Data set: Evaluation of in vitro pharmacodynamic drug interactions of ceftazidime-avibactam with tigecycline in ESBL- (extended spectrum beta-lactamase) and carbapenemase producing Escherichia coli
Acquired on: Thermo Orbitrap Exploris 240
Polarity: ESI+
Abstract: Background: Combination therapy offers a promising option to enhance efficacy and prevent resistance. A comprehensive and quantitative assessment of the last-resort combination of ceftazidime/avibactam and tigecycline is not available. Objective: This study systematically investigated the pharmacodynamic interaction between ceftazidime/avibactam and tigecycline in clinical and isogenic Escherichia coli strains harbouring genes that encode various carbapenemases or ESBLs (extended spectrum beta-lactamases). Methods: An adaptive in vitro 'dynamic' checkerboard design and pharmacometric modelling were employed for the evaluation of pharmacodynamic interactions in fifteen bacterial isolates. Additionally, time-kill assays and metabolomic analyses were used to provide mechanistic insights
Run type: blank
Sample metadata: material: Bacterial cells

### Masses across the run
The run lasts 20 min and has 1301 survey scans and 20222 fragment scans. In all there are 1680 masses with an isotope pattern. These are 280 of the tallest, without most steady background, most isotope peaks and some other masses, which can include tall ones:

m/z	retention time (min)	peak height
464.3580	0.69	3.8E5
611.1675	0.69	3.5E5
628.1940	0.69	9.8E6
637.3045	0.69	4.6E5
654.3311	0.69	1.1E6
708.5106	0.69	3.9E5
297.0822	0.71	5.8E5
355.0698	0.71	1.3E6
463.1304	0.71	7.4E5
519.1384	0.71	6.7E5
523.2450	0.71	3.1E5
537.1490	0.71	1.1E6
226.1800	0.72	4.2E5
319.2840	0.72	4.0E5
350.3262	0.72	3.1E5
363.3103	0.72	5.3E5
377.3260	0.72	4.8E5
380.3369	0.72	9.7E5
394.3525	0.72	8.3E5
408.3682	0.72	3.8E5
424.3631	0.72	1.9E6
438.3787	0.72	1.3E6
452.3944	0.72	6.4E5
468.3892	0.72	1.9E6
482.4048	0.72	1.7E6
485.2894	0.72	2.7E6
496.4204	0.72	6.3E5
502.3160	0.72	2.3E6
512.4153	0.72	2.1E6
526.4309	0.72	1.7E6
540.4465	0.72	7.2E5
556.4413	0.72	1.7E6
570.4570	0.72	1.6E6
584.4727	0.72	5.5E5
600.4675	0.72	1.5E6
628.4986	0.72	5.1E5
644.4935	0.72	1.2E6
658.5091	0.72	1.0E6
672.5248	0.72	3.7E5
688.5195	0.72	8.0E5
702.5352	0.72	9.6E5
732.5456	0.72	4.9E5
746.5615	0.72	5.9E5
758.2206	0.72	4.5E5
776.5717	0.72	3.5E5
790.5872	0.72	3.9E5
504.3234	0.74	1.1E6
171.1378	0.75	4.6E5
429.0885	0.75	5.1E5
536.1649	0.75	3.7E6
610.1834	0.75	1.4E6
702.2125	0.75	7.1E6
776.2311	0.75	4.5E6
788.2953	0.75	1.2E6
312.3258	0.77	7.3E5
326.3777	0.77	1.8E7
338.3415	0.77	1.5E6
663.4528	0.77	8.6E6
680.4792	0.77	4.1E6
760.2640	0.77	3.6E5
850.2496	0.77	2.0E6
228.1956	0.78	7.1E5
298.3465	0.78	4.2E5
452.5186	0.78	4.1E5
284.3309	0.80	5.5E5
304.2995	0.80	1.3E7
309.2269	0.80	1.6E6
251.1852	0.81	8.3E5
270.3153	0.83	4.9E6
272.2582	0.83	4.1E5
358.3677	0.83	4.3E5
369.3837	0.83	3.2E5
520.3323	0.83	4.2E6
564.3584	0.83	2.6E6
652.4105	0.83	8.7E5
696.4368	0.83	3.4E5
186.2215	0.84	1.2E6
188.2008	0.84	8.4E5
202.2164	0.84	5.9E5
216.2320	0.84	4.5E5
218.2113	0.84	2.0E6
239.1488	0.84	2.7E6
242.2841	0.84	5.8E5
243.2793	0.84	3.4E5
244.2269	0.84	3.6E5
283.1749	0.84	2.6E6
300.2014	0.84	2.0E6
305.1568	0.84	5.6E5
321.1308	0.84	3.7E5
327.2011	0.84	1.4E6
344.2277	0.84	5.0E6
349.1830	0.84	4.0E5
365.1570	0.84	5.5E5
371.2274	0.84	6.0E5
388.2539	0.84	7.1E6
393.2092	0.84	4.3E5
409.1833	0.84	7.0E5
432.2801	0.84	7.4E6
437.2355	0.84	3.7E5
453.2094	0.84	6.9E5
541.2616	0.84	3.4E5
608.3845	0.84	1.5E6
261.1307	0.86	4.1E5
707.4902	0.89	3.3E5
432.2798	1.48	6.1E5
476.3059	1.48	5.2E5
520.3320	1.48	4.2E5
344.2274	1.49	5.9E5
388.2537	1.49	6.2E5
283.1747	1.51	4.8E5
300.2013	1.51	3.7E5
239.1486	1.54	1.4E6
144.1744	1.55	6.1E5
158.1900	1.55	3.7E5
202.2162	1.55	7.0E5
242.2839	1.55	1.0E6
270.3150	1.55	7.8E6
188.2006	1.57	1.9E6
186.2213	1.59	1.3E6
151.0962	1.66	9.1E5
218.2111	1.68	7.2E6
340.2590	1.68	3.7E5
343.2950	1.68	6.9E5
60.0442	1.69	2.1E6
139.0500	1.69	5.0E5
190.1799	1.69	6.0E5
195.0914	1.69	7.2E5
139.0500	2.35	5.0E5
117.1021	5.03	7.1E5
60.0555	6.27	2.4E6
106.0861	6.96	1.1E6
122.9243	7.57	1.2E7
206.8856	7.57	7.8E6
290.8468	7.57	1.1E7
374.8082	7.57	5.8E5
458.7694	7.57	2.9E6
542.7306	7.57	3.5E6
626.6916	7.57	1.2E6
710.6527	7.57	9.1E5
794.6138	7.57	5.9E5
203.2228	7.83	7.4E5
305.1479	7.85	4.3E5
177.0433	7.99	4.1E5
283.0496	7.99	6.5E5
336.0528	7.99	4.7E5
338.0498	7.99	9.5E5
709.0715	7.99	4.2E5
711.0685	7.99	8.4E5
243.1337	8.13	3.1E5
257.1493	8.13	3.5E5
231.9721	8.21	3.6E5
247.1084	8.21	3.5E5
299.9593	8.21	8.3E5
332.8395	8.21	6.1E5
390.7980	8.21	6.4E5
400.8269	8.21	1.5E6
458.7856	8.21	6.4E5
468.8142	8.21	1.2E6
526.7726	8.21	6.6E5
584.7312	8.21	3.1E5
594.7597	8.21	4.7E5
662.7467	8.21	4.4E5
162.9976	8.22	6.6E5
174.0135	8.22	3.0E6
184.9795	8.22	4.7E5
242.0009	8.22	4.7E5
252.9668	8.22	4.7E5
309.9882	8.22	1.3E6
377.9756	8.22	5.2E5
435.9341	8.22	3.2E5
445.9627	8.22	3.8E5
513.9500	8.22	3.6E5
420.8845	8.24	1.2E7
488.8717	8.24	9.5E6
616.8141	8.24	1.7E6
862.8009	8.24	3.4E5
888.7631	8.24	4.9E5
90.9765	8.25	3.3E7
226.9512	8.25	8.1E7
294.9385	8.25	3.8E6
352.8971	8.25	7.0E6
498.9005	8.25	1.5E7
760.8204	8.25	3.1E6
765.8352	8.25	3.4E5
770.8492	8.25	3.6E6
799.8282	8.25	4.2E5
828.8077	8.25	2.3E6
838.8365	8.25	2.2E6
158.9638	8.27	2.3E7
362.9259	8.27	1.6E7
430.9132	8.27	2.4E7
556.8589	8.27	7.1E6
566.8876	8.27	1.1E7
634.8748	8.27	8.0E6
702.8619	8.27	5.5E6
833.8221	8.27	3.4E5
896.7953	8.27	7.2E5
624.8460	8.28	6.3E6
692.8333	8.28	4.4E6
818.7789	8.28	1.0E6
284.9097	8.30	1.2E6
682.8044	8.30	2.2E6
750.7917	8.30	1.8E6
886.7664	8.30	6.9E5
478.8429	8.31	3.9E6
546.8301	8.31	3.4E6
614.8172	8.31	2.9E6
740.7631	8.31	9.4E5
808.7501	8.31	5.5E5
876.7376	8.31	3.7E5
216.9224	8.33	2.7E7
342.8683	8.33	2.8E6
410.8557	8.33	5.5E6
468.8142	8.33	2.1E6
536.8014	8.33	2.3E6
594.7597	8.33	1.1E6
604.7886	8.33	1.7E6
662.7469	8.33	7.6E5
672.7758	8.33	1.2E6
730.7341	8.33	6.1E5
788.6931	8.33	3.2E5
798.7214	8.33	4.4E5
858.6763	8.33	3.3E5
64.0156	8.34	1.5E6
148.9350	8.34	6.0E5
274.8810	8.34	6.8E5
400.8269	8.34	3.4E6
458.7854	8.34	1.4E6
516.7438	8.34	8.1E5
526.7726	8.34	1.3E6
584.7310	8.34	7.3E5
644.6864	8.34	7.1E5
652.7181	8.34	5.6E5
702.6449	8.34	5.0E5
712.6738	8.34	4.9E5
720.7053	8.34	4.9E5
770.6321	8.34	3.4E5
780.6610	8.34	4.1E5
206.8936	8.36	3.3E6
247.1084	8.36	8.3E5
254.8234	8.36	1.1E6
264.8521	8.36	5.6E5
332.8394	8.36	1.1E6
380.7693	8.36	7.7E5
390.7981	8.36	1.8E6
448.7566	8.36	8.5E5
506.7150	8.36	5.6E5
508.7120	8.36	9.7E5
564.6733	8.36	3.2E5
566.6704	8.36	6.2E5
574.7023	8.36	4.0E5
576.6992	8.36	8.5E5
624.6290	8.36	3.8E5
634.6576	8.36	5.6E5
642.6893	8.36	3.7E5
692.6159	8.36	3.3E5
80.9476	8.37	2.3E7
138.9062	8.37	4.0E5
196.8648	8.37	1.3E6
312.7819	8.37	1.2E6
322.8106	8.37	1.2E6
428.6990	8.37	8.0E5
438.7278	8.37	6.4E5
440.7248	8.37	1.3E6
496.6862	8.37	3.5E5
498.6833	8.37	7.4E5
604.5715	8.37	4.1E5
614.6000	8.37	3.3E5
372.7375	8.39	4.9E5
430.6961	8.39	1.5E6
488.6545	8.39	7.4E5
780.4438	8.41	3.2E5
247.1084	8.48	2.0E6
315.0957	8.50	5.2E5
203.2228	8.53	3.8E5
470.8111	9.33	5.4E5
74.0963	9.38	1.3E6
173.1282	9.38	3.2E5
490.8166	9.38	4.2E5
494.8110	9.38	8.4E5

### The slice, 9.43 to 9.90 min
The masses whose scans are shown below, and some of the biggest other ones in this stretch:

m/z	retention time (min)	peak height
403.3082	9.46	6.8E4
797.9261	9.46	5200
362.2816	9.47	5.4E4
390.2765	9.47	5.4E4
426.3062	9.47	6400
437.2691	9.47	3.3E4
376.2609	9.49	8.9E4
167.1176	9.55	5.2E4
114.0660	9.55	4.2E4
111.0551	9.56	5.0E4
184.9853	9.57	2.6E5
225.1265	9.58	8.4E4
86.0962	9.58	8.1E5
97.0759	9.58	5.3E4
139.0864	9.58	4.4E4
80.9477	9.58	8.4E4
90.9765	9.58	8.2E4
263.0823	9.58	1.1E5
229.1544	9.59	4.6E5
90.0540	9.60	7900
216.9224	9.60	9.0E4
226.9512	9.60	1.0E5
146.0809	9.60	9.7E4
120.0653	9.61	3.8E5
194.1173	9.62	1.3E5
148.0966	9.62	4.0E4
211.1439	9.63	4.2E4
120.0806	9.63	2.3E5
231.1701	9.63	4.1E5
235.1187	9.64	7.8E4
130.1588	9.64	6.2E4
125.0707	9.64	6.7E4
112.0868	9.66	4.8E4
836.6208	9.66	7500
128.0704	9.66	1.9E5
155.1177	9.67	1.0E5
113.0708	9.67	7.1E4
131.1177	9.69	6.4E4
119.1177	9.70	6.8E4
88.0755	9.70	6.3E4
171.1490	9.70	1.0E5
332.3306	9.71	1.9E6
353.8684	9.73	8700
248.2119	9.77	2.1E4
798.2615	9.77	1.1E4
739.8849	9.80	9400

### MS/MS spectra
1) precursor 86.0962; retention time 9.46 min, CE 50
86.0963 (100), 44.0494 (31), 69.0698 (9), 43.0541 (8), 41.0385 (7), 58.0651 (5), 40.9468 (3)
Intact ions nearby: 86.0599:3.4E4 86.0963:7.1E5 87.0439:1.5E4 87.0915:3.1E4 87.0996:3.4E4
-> Composition C5H12N+; not identified further. (p = 1.00).
Assigned peaks:
- 41.0385: C3H5+ loss of C2H7N
- 43.0541: C3H7+ loss of C2H5N
- 44.0494: C2H6N+ loss of C3H6
- 58.0651: C3H8N+ loss of C2H4
- 69.0698: C5H9+ loss of NH3
- 86.0963: C5H12N+ (precursor)

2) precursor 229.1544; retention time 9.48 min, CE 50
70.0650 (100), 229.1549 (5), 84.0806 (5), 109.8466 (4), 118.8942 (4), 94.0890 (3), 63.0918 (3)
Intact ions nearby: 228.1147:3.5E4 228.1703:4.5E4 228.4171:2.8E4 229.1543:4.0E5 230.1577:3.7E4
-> Composition C11H21N2O3+; not identified further. (p = 0.90).
Assigned peaks:
- 70.0650: C4H8N+
- 84.0806: C5H10N+
- 229.1549: C11H21N2O3+ (precursor)

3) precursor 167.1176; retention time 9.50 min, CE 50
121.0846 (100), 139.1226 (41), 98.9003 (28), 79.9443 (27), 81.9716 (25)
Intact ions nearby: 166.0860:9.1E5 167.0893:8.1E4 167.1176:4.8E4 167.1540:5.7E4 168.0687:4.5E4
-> Losses from the precursor: CO to 139.1226. Formula: undetermined. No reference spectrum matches. The spectrum may be mixed.

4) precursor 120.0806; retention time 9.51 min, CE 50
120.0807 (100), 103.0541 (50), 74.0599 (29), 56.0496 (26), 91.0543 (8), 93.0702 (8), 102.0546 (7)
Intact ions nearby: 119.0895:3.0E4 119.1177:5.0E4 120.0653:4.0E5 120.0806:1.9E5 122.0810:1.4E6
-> Composition C8H10N+; not identified further. May be an in-source fragment. (p = 1.00).
Assigned peaks:
- 56.0496: C3H6N+ loss of C5H4
- 91.0543: C7H7+ loss of CH3N
- 93.0702: C7H9+ loss of HCN
- 103.0541: C8H7+ loss of NH3
- 120.0807: C8H10N+ (precursor)

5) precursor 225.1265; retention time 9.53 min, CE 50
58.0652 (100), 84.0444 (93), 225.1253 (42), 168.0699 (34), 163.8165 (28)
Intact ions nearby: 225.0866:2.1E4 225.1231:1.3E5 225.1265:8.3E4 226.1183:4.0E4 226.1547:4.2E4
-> C8H21N2O3S+; most likely C8H20N2O3S as [M+H]+. No structure assigned. (p = 0.76) The spectrum may be mixed.
Assigned peaks:
- 58.0652: C3H8N+
- 84.0444: C4H6NO+
- 168.0699: C5H14NO3S+ loss of C3H7N
- 225.1253: C8H21N2O3S+ (precursor)

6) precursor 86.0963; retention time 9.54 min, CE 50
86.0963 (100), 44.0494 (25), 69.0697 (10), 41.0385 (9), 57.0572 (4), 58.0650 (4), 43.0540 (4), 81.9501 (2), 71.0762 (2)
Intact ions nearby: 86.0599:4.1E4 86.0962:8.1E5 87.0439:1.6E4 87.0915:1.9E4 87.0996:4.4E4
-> Composition C5H12N+; not identified further. (p = 1.00).
Assigned peaks:
- 41.0385: C3H5+ loss of C2H7N
- 43.0540: C3H7+ loss of C2H5N
- 44.0494: C2H6N+ loss of C3H6
- 58.0650: C3H8N+ loss of C2H4
- 69.0697: C5H9+ loss of NH3
- 86.0963: C5H12N+ (precursor)

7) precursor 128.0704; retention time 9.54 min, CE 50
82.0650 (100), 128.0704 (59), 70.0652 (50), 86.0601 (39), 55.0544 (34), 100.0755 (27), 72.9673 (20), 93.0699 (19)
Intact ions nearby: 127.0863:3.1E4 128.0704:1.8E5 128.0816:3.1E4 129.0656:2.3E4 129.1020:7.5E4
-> Composition C6H10NO2+; not identified further. (p = 1.00).
Assigned peaks:
- 55.0544: C4H7+ loss of C2H3NO2
- 70.0652: C4H8N+ loss of C2H2O2
- 82.0650: C5H8N+ loss of CH2O2
- 86.0601: C4H8NO+ loss of C2H2O
- 100.0755: C5H10NO+ loss of CO
- 128.0704: C6H10NO2+ (precursor)

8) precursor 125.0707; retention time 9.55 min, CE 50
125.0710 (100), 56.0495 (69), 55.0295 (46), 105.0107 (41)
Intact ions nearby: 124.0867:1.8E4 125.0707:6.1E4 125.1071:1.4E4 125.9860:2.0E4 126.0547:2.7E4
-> Composition C6H9N2O+; not identified further. (p = 0.96).
Assigned peaks:
- 55.0295: C2H3N2+ loss of C4H6O
- 56.0495: C3H6N+ loss of C3H3NO
- 125.0710: C6H9N2O+ (precursor)

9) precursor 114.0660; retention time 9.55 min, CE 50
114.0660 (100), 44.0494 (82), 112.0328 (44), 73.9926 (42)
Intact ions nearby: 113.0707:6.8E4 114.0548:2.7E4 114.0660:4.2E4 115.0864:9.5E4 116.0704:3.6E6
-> C4H8N3O+; most likely C4H7N3O as [M+H]+. No structure assigned. The spectrum may be mixed.

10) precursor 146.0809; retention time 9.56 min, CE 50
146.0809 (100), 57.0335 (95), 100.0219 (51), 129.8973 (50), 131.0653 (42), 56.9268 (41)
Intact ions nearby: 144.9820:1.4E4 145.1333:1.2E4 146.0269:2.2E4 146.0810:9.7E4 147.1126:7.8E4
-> Tentative composition C6H12NO3+.

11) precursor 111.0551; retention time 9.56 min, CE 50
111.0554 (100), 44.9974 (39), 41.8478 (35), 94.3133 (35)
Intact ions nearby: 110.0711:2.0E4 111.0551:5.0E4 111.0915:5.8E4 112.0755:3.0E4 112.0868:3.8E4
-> Tentative composition C5H7N2O+. May be an in-source fragment. The spectrum may be mixed.

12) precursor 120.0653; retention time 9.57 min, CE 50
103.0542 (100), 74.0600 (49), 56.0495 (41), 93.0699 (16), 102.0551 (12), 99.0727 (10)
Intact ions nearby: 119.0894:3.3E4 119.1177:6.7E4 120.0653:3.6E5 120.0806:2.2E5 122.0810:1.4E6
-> C4H10NO3+; most likely C4H9NO3 as [M+H]+. No structure assigned.

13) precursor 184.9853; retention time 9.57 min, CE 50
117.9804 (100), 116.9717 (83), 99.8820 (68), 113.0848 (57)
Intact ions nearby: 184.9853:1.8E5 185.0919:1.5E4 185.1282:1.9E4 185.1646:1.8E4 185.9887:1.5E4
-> Reads as inorganic or metal-containing ion. (p = 0.65)

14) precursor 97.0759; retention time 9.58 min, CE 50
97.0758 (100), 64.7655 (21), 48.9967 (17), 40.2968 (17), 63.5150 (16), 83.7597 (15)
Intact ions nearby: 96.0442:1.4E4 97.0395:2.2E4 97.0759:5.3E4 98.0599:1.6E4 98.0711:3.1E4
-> Tentative composition C5H9N2+. Another ion of the same compound would help confirm this.

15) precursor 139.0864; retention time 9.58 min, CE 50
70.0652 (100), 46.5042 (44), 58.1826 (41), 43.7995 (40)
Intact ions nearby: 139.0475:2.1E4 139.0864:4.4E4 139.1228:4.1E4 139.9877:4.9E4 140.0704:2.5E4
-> Tentative composition C7H11N2O+. May be an in-source fragment. The spectrum may be mixed.

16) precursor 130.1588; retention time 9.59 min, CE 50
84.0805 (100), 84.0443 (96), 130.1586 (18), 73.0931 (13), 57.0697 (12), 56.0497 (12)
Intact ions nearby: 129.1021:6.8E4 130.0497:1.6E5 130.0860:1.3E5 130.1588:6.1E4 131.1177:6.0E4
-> Tentative composition C8H20N+. This spectrum alone may not be enough to confirm it. Much of the strong signal is not assigned to this ion. The spectrum may be mixed.

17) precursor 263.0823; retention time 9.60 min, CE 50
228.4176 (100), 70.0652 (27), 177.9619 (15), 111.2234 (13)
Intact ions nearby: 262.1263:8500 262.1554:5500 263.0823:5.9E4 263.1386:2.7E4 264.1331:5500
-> Composition C8H20KN2O3S+; not identified further. Another ion of the same compound would help confirm this. Much of the strong signal is not assigned to this ion.

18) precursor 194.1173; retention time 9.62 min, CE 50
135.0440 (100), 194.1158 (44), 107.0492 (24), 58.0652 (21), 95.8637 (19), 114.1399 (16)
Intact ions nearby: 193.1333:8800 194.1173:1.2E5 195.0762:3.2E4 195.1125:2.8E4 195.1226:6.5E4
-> Losses from the precursor: C3H9N to 135.0440. Formula: undetermined. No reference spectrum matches.

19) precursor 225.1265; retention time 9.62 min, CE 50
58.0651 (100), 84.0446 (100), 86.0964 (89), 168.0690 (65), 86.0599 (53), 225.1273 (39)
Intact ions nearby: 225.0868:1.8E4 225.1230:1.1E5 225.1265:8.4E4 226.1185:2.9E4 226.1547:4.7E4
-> C8H21N2O3S+; most likely C8H20N2O3S as [M+H]+. No structure assigned. This scan alone may not settle the call. (p = 0.71) The spectrum may be mixed.
Assigned peaks:
- 58.0651: C3H8N+
- 84.0446: C4H6NO+
- 86.0599: C4H8NO+
- 86.0964: C5H12N+
- 168.0690: C5H14NO3S+ loss of C3H7N
- 225.1273: C8H21N2O3S+ (precursor)

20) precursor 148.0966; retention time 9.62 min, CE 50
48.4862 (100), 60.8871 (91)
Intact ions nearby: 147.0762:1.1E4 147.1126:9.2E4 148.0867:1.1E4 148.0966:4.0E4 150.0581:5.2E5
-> Composition C6H14NO3+; not identified further. This scan alone may not settle the call. Much of the strong signal is not assigned to this ion.

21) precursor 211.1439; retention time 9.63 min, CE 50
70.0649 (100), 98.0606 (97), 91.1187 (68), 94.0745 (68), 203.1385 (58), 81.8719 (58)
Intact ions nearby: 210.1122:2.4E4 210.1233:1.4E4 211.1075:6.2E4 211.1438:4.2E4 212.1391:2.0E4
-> C11H19N2O2+; most likely C11H18N2O2 as [M+H]+. No structure assigned. The spectrum may be mixed.

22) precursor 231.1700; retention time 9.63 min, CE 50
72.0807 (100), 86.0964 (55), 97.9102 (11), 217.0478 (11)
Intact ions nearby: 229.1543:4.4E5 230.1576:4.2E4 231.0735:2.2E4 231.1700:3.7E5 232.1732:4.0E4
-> C11H23N2O3+; most likely C11H22N2O3 as [M+H]+. No structure assigned. (p = 0.87). Class: Carboxylic acids and derivatives.
Assigned peaks:
- 72.0807: C4H10N+
- 86.0964: C5H12N+
Ranked candidates for C11H22N2O3 [M+H]+:
- Valylleucine, CC(C)CC(NC(=O)C(N)C(C)C)C(=O)O (0.28)
- Leucylvaline, CC(C)CC(N)C(=O)NC(C(=O)O)C(C)C (0.05)
- ValylIsoleucine, CCC(C)C(NC(=O)C(N)C(C)C)C(=O)O (0.04)
- not listed (0.63)

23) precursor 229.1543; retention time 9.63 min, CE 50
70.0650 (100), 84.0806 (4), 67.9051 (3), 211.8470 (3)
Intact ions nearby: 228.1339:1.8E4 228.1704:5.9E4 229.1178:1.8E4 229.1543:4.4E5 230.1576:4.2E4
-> C11H21N2O3+; most likely C11H20N2O3 as [M+H]+. No structure assigned. (p = 0.73). Class: Carboxylic acids and derivatives.
Assigned peaks:
- 70.0650: C4H8N+
- 84.0806: C5H10N+

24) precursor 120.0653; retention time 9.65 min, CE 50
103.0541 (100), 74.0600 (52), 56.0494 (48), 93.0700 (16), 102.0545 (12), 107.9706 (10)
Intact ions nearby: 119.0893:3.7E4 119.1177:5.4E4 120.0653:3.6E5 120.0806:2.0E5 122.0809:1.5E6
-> Composition C4H10NO3+; not identified further.

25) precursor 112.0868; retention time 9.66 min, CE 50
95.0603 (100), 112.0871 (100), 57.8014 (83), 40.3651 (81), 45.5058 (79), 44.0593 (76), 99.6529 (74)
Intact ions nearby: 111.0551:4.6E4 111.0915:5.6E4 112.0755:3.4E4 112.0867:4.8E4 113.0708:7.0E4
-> Composition C5H10N3+; not identified further. This scan alone may not settle the call. Much of the strong signal is not assigned to this ion. The spectrum may be mixed.

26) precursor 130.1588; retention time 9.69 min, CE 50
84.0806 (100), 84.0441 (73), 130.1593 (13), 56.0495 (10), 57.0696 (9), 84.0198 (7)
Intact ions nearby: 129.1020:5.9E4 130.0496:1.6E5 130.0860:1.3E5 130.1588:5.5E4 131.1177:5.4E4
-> Tentative composition C8H20N+. This spectrum alone may not be enough to confirm it. Much of the strong signal is not assigned to this ion. The spectrum may be mixed.

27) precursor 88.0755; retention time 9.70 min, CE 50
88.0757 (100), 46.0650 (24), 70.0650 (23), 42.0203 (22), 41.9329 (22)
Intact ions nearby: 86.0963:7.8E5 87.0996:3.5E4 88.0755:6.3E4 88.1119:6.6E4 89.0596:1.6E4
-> C4H10NO+; most likely C4H9NO as [M+H]+. No structure assigned. (p = 0.74) The spectrum may be mixed.
Assigned peaks:
- 46.0650: C2H8N+ loss of C2H2O
- 70.0650: C4H8N+ loss of H2O
- 88.0757: C4H10NO+ (precursor)
Ranked candidates for C4H9NO [M+H]+:
- 2-(1-Aziridinyl)ethanol, OCCN1CC1 (0.25)
- (1-methylaziridin-2-yl)methanol, CN1CC1CO (0.07)
- 3-aminobut-3-en-2-ol, C=C(N)C(C)O (0.05)
- not listed (0.63)

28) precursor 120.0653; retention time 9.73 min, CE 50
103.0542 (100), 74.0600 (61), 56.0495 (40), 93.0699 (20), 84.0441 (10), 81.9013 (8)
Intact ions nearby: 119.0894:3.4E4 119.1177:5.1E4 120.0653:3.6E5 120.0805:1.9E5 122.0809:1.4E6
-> Composition C4H10NO3+; not identified further.

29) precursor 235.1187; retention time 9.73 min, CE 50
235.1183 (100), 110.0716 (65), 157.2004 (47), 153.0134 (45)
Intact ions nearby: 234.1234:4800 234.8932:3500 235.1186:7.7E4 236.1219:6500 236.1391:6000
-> Composition C11H15N4O2+; not identified further. This scan alone may not settle the call.

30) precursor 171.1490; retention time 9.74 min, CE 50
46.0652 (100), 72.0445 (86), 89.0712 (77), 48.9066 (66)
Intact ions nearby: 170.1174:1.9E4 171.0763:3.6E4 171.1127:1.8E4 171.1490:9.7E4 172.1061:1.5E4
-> C9H19N2O+; most likely C9H18N2O as [M+H]+. No structure assigned. (p = 0.75). Class: Organic carbonic acids and derivatives.
Assigned peaks:
- 46.0652: C2H8N+
- 72.0445: C3H6NO+ loss of C6H13N
- 89.0712: C3H9N2O+ loss of C6H10

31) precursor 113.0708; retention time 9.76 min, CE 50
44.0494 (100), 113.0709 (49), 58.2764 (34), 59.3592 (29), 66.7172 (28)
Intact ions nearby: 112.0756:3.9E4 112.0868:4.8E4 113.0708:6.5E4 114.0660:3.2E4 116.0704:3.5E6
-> Composition C5H9N2O+; not identified further. This scan alone may not settle the call. (p = 0.93).
Assigned peaks:
- 44.0494: C2H6N+ loss of C3H3NO
- 113.0709: C5H9N2O+ (precursor)

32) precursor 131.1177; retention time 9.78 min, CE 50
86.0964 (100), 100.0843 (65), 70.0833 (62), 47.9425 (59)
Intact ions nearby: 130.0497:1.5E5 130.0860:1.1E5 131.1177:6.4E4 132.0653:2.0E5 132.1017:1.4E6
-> C6H15N2O+; most likely C6H14N2O as [M+H]+. No structure assigned. Much of the strong signal is not assigned to this ion.

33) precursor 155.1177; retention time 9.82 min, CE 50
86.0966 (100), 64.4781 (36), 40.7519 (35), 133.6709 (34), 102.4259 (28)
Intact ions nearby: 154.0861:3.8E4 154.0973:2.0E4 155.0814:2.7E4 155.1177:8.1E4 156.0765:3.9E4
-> Composition C8H15N2O+; not identified further. This scan alone may not settle the call. Much of the strong signal is not assigned to this ion.

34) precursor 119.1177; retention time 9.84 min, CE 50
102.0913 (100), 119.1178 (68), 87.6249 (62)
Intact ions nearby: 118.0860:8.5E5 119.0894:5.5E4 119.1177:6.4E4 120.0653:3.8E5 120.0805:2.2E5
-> C5H15N2O+; most likely C5H14N2O as [M+H]+. No structure assigned. This scan alone may not settle the call. (p = 0.86).
Assigned peaks:
- 102.0913: C5H12NO+ loss of NH3
- 119.1178: C5H15N2O+ (precursor)

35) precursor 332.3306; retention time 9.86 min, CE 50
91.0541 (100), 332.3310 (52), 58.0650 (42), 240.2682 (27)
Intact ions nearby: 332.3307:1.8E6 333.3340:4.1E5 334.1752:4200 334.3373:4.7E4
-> Benzyl-dimethyl-tetradecylammonium, CCCCCCCCCCCCCC[N+](C)(C)Cc1ccccc1 or a close isomer (C23H42N, [M]+). (p = 0.97). Class: Benzene and substituted derivatives.
Assigned peaks:
- 58.0650: C3H8N+
- 91.0541: C7H7+
- 240.2682: C16H34N+ loss of C7H8
- 332.3310: C23H42N+ (precursor)

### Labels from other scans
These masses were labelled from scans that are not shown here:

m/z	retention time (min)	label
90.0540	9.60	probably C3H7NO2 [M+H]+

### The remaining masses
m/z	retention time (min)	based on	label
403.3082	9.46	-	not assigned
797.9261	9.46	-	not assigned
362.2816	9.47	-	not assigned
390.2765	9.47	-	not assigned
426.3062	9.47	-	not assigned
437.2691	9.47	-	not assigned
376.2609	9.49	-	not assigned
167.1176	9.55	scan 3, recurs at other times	not assigned (perhaps background, or a peak's tail)
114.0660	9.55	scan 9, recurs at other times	probably C4H7N3O [M+H]+ (the spectrum may be mixed) (perhaps background, or a peak's tail)
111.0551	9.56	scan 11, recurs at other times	tentatively C5H7N2O+ (the spectrum may be mixed) (perhaps background, or a peak's tail)
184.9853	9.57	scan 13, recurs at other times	probably an inorganic or metal-containing ion (perhaps background, or a peak's tail)
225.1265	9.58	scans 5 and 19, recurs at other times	probably C8H20N2O3S [M+H]+ (the spectrum may be mixed) (perhaps background, or a peak's tail)
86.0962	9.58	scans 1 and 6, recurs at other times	C5H12N+ (perhaps background, or a peak's tail)
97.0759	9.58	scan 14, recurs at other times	tentatively C5H9N2+ (perhaps background, or a peak's tail)
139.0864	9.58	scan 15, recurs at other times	tentatively C7H11N2O+ (the spectrum may be mixed) (perhaps background, or a peak's tail)
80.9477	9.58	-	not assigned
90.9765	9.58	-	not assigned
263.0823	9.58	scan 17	probably C8H20KN2O3S+ (the spectrum may be mixed)
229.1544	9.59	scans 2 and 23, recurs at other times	probably C11H20N2O3 [M+H]+ (perhaps background, or a peak's tail)
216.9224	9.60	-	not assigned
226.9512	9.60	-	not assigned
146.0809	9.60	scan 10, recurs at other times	tentatively C6H12NO3+ (perhaps background, or a peak's tail)
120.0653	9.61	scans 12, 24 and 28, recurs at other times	probably C4H9NO3 [M+H]+ (perhaps background, or a peak's tail)
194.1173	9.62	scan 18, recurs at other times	not assigned (perhaps background, or a peak's tail)
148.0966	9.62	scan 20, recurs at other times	probably C6H14NO3+ (the spectrum may be mixed) (perhaps background, or a peak's tail)
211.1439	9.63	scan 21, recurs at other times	probably C11H18N2O2 [M+H]+ (the spectrum may be mixed) (perhaps background, or a peak's tail)
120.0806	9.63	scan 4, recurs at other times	C8H10N+ (perhaps background, or a peak's tail)
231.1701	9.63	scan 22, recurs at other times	probably C11H22N2O3 [M+H]+ (perhaps background, or a peak's tail)
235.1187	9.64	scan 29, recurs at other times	probably C11H15N4O2+ (perhaps background, or a peak's tail)
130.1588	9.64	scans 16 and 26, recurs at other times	tentatively C8H20N+ (the spectrum may be mixed) (perhaps background, or a peak's tail)
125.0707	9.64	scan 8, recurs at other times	C6H9N2O+ (perhaps background, or a peak's tail)
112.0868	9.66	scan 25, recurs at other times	probably C5H10N3+ (the spectrum may be mixed) (perhaps background, or a peak's tail)
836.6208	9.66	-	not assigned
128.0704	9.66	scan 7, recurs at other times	C6H10NO2+ (perhaps background, or a peak's tail)
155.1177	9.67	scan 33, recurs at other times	probably C8H15N2O+ (the spectrum may be mixed) (perhaps background, or a peak's tail)
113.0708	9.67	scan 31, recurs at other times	probably C5H9N2O+ (perhaps background, or a peak's tail)
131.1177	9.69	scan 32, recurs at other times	probably C6H14N2O [M+H]+ (the spectrum may be mixed) (perhaps background, or a peak's tail)
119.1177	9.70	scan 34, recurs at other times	probably C5H14N2O [M+H]+ (perhaps background, or a peak's tail)
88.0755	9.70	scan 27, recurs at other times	probably C4H9NO [M+H]+ (the spectrum may be mixed) (perhaps background, or a peak's tail)
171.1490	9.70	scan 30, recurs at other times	probably C9H18N2O [M+H]+ (perhaps background, or a peak's tail)
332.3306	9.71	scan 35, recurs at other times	Benzyl-dimethyl-tetradecylammonium or an isomer, C23H42N [M]+, usually a lab contaminant (perhaps background, or a peak's tail)
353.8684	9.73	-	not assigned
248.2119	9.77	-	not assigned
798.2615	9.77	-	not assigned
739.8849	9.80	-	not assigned